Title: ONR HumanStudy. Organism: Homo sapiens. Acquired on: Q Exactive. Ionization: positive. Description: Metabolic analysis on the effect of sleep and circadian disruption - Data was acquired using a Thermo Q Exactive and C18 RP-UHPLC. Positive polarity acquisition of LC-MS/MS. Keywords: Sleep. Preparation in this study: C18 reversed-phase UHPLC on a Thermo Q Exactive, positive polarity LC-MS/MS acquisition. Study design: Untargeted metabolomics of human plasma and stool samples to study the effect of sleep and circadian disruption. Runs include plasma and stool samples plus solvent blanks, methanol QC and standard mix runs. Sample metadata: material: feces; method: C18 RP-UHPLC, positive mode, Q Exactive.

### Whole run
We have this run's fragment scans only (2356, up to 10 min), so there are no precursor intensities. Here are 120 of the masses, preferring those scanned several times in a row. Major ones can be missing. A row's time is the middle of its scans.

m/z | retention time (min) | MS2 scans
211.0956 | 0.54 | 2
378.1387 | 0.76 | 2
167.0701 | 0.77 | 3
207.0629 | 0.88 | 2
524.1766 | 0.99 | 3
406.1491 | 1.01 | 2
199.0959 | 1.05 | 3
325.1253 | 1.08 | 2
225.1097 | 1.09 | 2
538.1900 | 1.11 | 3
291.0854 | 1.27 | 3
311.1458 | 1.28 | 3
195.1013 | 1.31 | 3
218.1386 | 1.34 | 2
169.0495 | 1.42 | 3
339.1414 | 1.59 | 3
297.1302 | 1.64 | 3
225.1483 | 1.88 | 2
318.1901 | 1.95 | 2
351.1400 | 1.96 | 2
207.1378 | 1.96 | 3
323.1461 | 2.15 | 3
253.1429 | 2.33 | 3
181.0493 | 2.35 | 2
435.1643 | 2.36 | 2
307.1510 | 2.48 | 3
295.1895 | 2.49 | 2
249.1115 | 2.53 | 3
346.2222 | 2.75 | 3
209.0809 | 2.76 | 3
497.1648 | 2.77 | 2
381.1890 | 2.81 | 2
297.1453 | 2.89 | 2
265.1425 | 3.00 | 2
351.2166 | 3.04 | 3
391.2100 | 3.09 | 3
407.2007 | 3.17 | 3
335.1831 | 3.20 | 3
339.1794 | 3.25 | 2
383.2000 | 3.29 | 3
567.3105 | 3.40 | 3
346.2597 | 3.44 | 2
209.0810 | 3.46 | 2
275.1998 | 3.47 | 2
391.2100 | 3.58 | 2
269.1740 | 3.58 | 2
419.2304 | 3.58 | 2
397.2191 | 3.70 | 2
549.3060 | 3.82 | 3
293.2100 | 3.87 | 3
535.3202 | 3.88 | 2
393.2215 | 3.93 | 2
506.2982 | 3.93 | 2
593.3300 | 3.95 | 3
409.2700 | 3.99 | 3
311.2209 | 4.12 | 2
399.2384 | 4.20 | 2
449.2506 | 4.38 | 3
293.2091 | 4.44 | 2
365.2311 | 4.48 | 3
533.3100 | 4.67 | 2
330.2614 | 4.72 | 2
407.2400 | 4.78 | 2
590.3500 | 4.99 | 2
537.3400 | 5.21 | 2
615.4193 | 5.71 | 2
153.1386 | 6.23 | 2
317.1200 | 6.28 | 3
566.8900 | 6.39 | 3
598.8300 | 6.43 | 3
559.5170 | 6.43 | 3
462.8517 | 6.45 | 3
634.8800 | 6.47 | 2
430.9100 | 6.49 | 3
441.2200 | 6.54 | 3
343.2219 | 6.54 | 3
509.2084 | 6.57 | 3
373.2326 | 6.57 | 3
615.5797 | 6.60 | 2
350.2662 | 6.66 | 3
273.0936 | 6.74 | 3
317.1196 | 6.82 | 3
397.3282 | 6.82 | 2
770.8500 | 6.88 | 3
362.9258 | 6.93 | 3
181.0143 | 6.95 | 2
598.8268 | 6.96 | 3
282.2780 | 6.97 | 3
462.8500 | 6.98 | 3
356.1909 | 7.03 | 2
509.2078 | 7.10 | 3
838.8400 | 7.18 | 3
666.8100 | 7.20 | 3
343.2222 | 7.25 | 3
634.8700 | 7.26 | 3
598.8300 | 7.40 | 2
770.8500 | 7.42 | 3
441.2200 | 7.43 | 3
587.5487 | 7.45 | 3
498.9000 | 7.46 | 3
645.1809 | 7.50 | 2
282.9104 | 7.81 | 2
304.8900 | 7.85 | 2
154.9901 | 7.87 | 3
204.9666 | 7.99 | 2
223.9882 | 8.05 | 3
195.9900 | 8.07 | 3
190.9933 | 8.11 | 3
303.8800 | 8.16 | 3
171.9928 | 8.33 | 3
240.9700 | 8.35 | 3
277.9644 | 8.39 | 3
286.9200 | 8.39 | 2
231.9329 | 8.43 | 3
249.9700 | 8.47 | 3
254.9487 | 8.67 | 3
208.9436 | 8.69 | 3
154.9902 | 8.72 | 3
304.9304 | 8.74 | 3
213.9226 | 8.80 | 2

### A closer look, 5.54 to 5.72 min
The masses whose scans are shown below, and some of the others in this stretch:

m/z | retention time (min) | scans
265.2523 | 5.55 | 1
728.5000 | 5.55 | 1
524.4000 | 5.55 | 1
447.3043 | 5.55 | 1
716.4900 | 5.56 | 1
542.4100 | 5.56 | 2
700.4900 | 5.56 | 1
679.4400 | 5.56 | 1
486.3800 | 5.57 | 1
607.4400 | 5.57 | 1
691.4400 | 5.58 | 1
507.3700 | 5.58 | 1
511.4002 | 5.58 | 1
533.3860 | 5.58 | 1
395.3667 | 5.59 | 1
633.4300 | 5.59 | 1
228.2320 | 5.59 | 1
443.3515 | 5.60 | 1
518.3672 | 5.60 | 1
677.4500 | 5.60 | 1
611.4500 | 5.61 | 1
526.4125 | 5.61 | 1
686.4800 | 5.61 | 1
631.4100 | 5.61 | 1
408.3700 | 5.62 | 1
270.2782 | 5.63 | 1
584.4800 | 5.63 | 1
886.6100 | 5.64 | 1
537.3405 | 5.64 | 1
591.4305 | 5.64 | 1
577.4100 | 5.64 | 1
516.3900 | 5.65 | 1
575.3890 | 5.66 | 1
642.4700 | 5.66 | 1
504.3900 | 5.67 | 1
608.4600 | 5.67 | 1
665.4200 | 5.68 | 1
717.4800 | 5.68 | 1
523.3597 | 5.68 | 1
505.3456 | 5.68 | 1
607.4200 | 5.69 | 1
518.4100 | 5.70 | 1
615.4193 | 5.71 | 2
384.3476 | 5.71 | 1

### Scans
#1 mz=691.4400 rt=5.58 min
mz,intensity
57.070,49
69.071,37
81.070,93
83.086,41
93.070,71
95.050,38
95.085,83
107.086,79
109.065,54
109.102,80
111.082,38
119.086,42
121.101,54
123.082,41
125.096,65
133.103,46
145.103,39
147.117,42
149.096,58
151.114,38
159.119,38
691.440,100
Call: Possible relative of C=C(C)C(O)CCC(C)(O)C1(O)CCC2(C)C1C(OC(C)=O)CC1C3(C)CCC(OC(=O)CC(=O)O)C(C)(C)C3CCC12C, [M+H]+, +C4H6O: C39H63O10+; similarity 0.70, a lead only. Small ions: 147.117 C11H15+, 119.086 C9H11+, 111.082 C7H11O+, 109.102 C8H13+, 107.086 C8H11+, 95.085 C7H11+, 95.050 C6H7O+, 93.070 C7H9+, 83.086 C6H11+, 81.070 C6H9+, 69.071 C5H9+, 57.070 C4H9+.

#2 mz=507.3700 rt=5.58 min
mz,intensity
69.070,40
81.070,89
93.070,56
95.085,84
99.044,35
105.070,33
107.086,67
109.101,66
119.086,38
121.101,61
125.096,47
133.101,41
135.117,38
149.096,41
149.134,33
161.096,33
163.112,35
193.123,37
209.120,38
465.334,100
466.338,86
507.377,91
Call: Small ions: 135.117 C10H15+, 119.086 C9H11+, 109.101 C8H13+, 107.086 C8H11+, 105.070 C8H9+, 95.085 C7H11+, 93.070 C7H9+, 81.070 C6H9+, 69.070 C5H9+.

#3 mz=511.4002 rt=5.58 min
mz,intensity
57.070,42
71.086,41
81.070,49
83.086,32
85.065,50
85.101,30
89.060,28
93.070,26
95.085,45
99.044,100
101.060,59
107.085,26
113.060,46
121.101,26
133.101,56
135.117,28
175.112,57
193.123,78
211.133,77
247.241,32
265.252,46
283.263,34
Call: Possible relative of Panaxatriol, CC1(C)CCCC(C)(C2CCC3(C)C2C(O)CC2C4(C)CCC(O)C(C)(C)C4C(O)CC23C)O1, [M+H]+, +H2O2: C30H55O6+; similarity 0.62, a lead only. Tentative formulas, best first: C30H55O6+, score 0.56. Top candidate: [M+H]+ of C30H54O6. Under C30H55O6+: peaks explained: 283.263 C18H35O2+, 265.252 C18H33O+, 247.241 C18H31+, 211.133 C12H19O3+, 193.123 C12H17O2+, 175.112 C12H15O+, 135.117 C10H15+, 113.060 C6H9O2+, 107.085 C8H11+, 101.060 C5H9O2+, 99.044 C5H7O2+, 95.085 C7H11+, 93.070 C7H9+, 85.101 C6H13+, 85.065 C5H9O+, 83.086 C6H11+, 81.070 C6H9+, 71.086 C5H11+, 57.070 C4H9+.

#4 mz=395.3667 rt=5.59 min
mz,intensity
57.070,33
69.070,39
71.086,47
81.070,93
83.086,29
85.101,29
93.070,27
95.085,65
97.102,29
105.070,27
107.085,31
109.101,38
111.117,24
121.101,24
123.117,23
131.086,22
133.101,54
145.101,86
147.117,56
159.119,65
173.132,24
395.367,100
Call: Ion C29H47+, likely [M+H-2H2O]+ of C29H50O2; structure open. Confidence 0.86. Class: Steroids and steroid derivatives.
Assigned peaks:
57.070 C4H9+
69.070 C5H9+
71.086 C5H11+
81.070 C6H9+
83.086 C6H11+
85.101 C6H13+
93.070 C7H9+
95.085 C7H11+
97.102 C7H13+
105.070 C8H9+
107.085 C8H11+
109.101 C8H13+
111.117 C8H15+
123.117 C9H15+
131.086 C10H11+
145.101 C11H13+
147.117 C11H15+
173.132 C13H17+
395.367 C29H47+ (precursor)

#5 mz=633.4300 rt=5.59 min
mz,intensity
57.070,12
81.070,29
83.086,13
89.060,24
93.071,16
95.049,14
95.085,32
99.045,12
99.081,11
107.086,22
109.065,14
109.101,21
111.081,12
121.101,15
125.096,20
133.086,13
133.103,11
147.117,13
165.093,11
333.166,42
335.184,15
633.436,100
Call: Tentative formulas, best first: C37H61O8+, score 0.12. Small ions: 147.117 C11H15+, 109.101 C8H13+, 107.086 C8H11+, 99.081 C6H11O+, 99.045 C5H7O2+, 95.085 C7H11+, 93.071 C7H9+, 89.060 C4H9O2+, 83.086 C6H11+, 81.070 C6H9+, 57.070 C4H9+. Possible markers: 89.060 (polyethylene glycol unit).

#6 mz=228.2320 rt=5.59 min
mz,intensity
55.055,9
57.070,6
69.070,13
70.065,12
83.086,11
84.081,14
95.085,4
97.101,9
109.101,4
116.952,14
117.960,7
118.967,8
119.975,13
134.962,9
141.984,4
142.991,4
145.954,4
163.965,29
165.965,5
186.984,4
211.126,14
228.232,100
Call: Ion C14H30NO+, likely [M+H]+ of C14H29NO; structure open.

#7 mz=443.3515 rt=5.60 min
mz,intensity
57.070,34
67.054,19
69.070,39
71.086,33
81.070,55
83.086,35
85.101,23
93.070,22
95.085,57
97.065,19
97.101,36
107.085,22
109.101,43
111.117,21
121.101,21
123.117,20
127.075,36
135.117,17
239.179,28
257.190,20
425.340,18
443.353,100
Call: The ion is C29H47O3+. Confidence 1.00.
Assigned peaks:
57.070 C4H9+
67.054 C5H7+
69.070 C5H9+
71.086 C5H11+
81.070 C6H9+
83.086 C6H11+
85.101 C6H13+
93.070 C7H9+
95.085 C7H11+
97.065 C6H9O+
97.101 C7H13+
107.085 C8H11+
109.101 C8H13+
111.117 C8H15+
123.117 C9H15+
127.075 C7H11O2+
135.117 C10H15+
239.179 C18H23+
257.190 C18H25O+
425.340 C29H45O2+
443.353 C29H47O3+ (precursor)

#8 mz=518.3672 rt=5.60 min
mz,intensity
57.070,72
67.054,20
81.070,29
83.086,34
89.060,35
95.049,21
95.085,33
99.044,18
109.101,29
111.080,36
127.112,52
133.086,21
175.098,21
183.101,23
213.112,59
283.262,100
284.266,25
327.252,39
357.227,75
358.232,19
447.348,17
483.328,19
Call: Tentative composition C25H53NNaO8+. Another ion of the same compound would help confirm this. Confidence 0.63.
Assigned peaks:
57.070 C4H9+
67.054 C5H7+
81.070 C6H9+
83.086 C6H11+
89.060 C4H9O2+
95.049 C6H7O+
95.085 C7H11+
99.044 C5H7O2+
109.101 C8H13+
111.080 C7H11O+
127.112 C8H15O+
175.098 C8H15O4+
183.101 C10H15O3+
213.112 C11H17O4+
283.262 C18H35O2+
327.252 C17H36NaO4+
357.227 C17H34NaO6+

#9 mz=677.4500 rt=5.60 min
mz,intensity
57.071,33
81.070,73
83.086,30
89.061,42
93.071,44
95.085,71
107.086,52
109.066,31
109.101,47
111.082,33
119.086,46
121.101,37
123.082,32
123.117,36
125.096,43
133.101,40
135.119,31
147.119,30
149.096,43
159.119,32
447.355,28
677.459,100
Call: Small ions: 123.117 C9H15+, 119.086 C9H11+, 111.082 C7H11O+, 109.101 C8H13+, 109.066 C7H9O+, 107.086 C8H11+, 95.085 C7H11+, 93.071 C7H9+, 89.061 C4H9O2+, 83.086 C6H11+, 81.070 C6H9+, 57.071 C4H9+. Possible markers: 89.061 (polyethylene glycol unit).

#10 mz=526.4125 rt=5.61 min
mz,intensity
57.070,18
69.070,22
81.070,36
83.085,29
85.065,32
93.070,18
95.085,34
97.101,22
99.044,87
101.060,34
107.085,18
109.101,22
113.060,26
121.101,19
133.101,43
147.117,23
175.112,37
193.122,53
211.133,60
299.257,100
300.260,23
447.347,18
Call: Ion C30H56NO6+, likely [M+NH4]+ of C30H52O6; structure open. Confidence 0.90.
Assigned peaks:
57.070 C4H9+
69.070 C5H9+
81.070 C6H9+
83.085 C6H11+
85.065 C5H9O+
93.070 C7H9+
95.085 C7H11+
97.101 C7H13+
99.044 C5H7O2+
101.060 C5H9O2+
107.085 C8H11+
109.101 C8H13+
113.060 C6H9O2+
147.117 C11H15+
175.112 C12H15O+
193.122 C12H17O2+
211.133 C12H19O3+
299.257 C18H35O3+
447.347 C28H47O4+

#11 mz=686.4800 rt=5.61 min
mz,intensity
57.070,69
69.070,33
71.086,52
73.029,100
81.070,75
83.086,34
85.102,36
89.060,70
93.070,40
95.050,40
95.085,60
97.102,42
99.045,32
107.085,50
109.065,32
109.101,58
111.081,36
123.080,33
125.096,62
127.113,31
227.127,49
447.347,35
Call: Tentative composition C37H68NO10+. A better scan would help confirm this. Confidence 0.79.
Assigned peaks:
57.070 C4H9+
69.070 C5H9+
71.086 C5H11+
73.029 C3H5O2+
81.070 C6H9+
83.086 C6H11+
85.102 C6H13+
93.070 C7H9+
95.050 C6H7O+
95.085 C7H11+
97.102 C7H13+
99.045 C5H7O2+
107.085 C8H11+
109.065 C7H9O+
109.101 C8H13+
111.081 C7H11O+
227.127 C12H19O4+
447.347 C28H47O4+

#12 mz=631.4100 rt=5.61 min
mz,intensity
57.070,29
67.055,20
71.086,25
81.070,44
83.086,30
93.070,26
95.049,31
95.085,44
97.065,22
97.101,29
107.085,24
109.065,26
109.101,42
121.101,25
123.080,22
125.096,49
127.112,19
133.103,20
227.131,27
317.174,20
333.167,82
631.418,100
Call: Small ions: 109.101 C8H13+, 107.085 C8H11+, 97.101 C7H13+, 95.085 C7H11+, 93.070 C7H9+, 83.086 C6H11+, 81.070 C6H9+, 71.086 C5H11+, 67.055 C5H7+, 57.070 C4H9+.

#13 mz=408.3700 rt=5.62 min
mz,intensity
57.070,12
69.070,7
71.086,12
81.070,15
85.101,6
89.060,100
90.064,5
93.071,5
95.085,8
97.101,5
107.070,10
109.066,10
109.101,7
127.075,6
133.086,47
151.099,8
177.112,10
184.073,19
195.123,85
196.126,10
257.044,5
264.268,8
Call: [M+NH4]+ of C22H46O5; a weak lead is 2-[2-[2-(2-tetradecoxyethoxy)ethoxy]ethoxy]ethanol, CCCCCCCCCCCCCCOCCOCCOCCOCCO or something close to it. Confidence 0.59.
Assigned peaks:
57.070 C4H9+
69.070 C5H9+
71.086 C5H11+
81.070 C6H9+
85.101 C6H13+
93.071 C7H9+
95.085 C7H11+
97.101 C7H13+
107.070 C4H11O3+
109.066 C7H9O+
109.101 C8H13+
127.075 C7H11O2+
195.123 C8H19O5+

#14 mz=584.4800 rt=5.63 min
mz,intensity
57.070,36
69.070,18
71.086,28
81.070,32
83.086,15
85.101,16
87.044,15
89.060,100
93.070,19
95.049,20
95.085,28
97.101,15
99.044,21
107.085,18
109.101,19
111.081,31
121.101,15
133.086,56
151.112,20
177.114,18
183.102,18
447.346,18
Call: Small ions: 109.101 C8H13+, 107.085 C8H11+, 97.101 C7H13+, 95.085 C7H11+, 93.070 C7H9+, 89.060 C4H9O2+, 87.044 C4H7O2+, 85.101 C6H13+, 83.086 C6H11+, 81.070 C6H9+, 71.086 C5H11+, 69.070 C5H9+, 57.070 C4H9+. Possible markers: 89.060 (polyethylene glycol unit).

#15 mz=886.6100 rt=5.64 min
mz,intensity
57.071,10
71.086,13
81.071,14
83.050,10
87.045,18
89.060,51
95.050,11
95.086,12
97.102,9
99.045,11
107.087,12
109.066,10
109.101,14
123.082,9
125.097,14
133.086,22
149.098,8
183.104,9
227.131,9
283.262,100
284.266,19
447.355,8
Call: Small ions: 109.101 C8H13+, 109.066 C7H9O+, 107.087 C8H11+, 99.045 C5H7O2+, 97.102 C7H13+, 95.086 C7H11+, 95.050 C6H7O+, 89.060 C4H9O2+, 87.045 C4H7O2+, 83.050 C5H7O+, 81.071 C6H9+, 71.086 C5H11+, 57.071 C4H9+. Possible markers: 89.060 (polyethylene glycol unit).

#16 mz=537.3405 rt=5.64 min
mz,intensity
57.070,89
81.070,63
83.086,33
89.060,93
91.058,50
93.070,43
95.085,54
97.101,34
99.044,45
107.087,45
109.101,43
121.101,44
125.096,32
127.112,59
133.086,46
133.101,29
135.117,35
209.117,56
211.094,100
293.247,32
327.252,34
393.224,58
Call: Tentative composition C28H50NaO8+.
Assigned peaks:
57.070 C4H9+
81.070 C6H9+
83.086 C6H11+
93.070 C7H9+
95.085 C7H11+
97.101 C7H13+
99.044 C5H7O2+
107.087 C8H11+
109.101 C8H13+
127.112 C8H15O+
135.117 C10H15+
209.117 C12H17O3+
211.094 C9H16NaO4+
393.224 C20H34NaO6+

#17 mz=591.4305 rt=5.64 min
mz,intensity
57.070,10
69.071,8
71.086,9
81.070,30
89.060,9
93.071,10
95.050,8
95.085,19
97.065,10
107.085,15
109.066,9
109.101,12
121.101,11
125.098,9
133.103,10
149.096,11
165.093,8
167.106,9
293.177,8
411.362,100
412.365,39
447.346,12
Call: Ion C35H59O7+, likely [M+H]+ of C35H58O7; structure open. Confidence 0.74.
Chance of each structure for C35H58O7 [M+H]+:
CCC(CCC(C)C1CCC2C3C(=O)C=C4CC(OC5OC(CO)C(O)C(O)C5O)CCC4(C)C3CCC12C)C(C)C (26%)
other (74%)
Assigned peaks:
57.070 C4H9+
69.071 C5H9+
71.086 C5H11+
81.070 C6H9+
93.071 C7H9+
95.050 C6H7O+
95.085 C7H11+
97.065 C6H9O+
107.085 C8H11+
109.066 C7H9O+
109.101 C8H13+
167.106 C10H15O2+
293.177 C17H25O4+
411.362 C29H47O+
447.346 C28H47O4+

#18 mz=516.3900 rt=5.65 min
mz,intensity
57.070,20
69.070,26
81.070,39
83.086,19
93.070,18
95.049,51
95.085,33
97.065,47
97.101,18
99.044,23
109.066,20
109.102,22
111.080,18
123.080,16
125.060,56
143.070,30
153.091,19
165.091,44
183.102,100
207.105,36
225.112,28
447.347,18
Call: Tentative composition C28H54NO7+. A better scan would help confirm this. Confidence 0.78.
Assigned peaks:
57.070 C4H9+
69.070 C5H9+
81.070 C6H9+
83.086 C6H11+
93.070 C7H9+
95.049 C6H7O+
95.085 C7H11+
97.065 C6H9O+
97.101 C7H13+
99.044 C5H7O2+
109.066 C7H9O+
109.102 C8H13+
111.080 C7H11O+
125.060 C7H9O2+
143.070 C7H11O3+
165.091 C10H13O2+
183.102 C10H15O3+
225.112 C12H17O4+

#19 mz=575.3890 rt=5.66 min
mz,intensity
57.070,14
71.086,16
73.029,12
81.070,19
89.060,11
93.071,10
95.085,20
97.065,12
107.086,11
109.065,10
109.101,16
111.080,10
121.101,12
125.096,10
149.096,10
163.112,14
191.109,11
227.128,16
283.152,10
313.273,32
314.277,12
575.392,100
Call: Small ions: 109.101 C8H13+, 107.086 C8H11+, 95.085 C7H11+, 93.071 C7H9+, 89.060 C4H9O2+, 81.070 C6H9+, 73.029 C3H5O2+, 71.086 C5H11+, 57.070 C4H9+. Possible markers: 89.060 (polyethylene glycol unit).

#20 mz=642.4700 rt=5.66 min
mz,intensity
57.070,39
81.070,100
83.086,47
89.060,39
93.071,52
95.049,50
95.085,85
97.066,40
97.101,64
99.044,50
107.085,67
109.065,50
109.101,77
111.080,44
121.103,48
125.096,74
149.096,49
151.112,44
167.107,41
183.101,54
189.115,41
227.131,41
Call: Small ions: 109.101 C8H13+, 107.085 C8H11+, 97.101 C7H13+, 97.066 C6H9O+, 95.085 C7H11+, 93.071 C7H9+, 89.060 C4H9O2+, 83.086 C6H11+, 81.070 C6H9+, 57.070 C4H9+. Possible markers: 89.060 (polyethylene glycol unit).

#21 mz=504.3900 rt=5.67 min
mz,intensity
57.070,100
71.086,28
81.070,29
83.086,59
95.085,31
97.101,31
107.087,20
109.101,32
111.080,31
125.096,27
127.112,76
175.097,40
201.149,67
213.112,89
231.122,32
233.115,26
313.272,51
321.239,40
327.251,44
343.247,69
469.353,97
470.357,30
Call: Tentative composition C27H54NO7+.
Assigned peaks:
57.070 C4H9+
71.086 C5H11+
81.070 C6H9+
83.086 C6H11+
95.085 C7H11+
97.101 C7H13+
107.087 C8H11+
109.101 C8H13+
111.080 C7H11O+
127.112 C8H15O+
175.097 C8H15O4+
201.149 C11H21O3+
213.112 C11H17O4+
231.122 C11H19O5+
313.272 C19H37O3+
327.251 C19H35O4+
343.247 C19H35O5+
469.353 C27H49O6+

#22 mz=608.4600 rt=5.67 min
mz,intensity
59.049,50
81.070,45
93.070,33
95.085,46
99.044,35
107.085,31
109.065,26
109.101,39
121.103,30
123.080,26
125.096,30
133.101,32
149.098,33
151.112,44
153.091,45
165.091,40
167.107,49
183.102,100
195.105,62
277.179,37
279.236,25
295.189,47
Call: Appears at about the same time as scan 17, and the two masses fit one molecule, C35H58O7, as [M+H]+ there and [M+NH4]+ here. Without that clue: Tentative formulas, best first: C32H67NO7P+, score 0.10. Small ions: 109.101 C8H13+, 107.085 C8H11+, 95.085 C7H11+, 93.070 C7H9+, 81.070 C6H9+, 59.049 C3H7O+.

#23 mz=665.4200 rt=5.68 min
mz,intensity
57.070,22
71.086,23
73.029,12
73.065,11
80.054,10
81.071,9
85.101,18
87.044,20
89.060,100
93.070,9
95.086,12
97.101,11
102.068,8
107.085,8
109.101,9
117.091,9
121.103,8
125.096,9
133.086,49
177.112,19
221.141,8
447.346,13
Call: Tentative composition C35H62NaO10+.
Assigned peaks:
57.070 C4H9+
71.086 C5H11+
73.029 C3H5O2+
73.065 C4H9O+
81.071 C6H9+
85.101 C6H13+
87.044 C4H7O2+
93.070 C7H9+
95.086 C7H11+
97.101 C7H13+
107.085 C8H11+
109.101 C8H13+
117.091 C6H13O2+

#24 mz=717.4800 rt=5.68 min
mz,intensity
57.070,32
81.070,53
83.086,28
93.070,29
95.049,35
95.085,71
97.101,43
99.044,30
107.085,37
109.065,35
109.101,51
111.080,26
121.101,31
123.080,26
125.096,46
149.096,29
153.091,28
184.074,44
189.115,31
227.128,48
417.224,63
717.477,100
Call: Tentative composition C35H71N2NaO9P+. Another ion of the same compound would help confirm this. Confidence 0.62.
Assigned peaks:
57.070 C4H9+
81.070 C6H9+
83.086 C6H11+
93.070 C7H9+
95.049 C6H7O+
95.085 C7H11+
97.101 C7H13+
99.044 C5H7O2+
107.085 C8H11+
109.065 C7H9O+
109.101 C8H13+
111.080 C7H11O+
717.477 C35H71N2NaO9P+ (precursor)

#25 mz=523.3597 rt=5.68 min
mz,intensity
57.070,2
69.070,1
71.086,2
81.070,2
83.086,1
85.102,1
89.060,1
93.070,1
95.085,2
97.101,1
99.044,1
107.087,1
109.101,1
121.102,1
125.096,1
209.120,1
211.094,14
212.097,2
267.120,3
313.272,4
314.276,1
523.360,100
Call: Tentative composition C28H52NaO7+.
Assigned peaks:
57.070 C4H9+
69.070 C5H9+
71.086 C5H11+
81.070 C6H9+
83.086 C6H11+
85.102 C6H13+
93.070 C7H9+
95.085 C7H11+
97.101 C7H13+
99.044 C5H7O2+
107.087 C8H11+
109.101 C8H13+
211.094 C9H16NaO4+
267.120 C12H20NaO5+
313.272 C19H37O3+
523.360 C28H52NaO7+ (precursor)

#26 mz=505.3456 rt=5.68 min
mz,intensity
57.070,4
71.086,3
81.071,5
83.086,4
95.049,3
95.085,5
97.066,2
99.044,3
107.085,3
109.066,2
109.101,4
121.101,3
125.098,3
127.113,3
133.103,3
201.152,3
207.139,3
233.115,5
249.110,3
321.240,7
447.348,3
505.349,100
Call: Tentative composition C28H50NaO6+. Another ion of the same compound would help confirm this. Confidence 0.51.
Assigned peaks:
57.070 C4H9+
71.086 C5H11+
81.071 C6H9+
83.086 C6H11+
95.049 C6H7O+
95.085 C7H11+
97.066 C6H9O+
99.044 C5H7O2+
107.085 C8H11+
109.066 C7H9O+
109.101 C8H13+
207.139 C13H19O2+
233.115 C12H18NaO3+
249.110 C12H18NaO4+
505.349 C28H50NaO6+ (precursor)

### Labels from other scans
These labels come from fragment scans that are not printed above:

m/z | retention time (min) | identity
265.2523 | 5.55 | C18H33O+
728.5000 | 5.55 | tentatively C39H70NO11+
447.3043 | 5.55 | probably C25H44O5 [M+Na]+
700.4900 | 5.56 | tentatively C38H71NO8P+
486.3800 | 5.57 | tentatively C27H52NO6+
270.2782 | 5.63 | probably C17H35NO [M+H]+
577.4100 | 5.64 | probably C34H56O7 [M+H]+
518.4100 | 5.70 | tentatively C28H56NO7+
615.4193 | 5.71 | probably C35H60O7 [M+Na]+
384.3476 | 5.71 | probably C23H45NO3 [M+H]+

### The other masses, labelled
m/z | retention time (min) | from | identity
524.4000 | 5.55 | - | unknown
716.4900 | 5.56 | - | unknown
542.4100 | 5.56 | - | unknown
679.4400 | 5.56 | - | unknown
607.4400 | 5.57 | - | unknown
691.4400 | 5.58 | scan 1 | unknown
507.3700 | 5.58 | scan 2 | unknown
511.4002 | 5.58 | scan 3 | unknown
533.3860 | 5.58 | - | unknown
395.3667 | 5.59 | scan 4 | probably C29H50O2 [M+H-2H2O]+
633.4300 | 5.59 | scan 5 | unknown
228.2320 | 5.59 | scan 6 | probably C14H29NO [M+H]+
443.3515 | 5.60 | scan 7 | C29H47O3+
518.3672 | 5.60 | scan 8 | tentatively C25H53NNaO8+
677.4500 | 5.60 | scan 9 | unknown
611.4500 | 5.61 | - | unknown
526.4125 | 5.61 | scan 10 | probably C30H52O6 [M+NH4]+
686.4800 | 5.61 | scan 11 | tentatively C37H68NO10+
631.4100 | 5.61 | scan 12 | unknown
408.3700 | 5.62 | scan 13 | tentatively 2-[2-[2-(2-tetradecoxyethoxy)ethoxy]ethoxy]ethanol or an isomer, C22H46O5 [M+NH4]+, usually a lab contaminant
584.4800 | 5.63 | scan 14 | unknown
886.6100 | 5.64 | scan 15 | unknown
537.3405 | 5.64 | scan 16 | tentatively C28H50NaO8+
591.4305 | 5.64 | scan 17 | probably C35H58O7 [M+H]+
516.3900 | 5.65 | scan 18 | tentatively C28H54NO7+
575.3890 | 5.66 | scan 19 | unknown
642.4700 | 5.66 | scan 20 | unknown
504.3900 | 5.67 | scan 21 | tentatively C27H54NO7+
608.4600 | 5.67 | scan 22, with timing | probably [M+NH4]+ of the molecule that gives 591.4305 (C35H58O7)
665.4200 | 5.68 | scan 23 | tentatively C35H62NaO10+
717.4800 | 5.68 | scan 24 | tentatively C35H71N2NaO9P+
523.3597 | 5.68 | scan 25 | tentatively C28H52NaO7+
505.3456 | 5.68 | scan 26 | tentatively C28H50NaO6+
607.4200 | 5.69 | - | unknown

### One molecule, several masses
- At 5.64 min, 2 masses probably come from one molecule, C35H58O7: 591.4305 [M+H]+ and 608.4600 [M+NH4]+.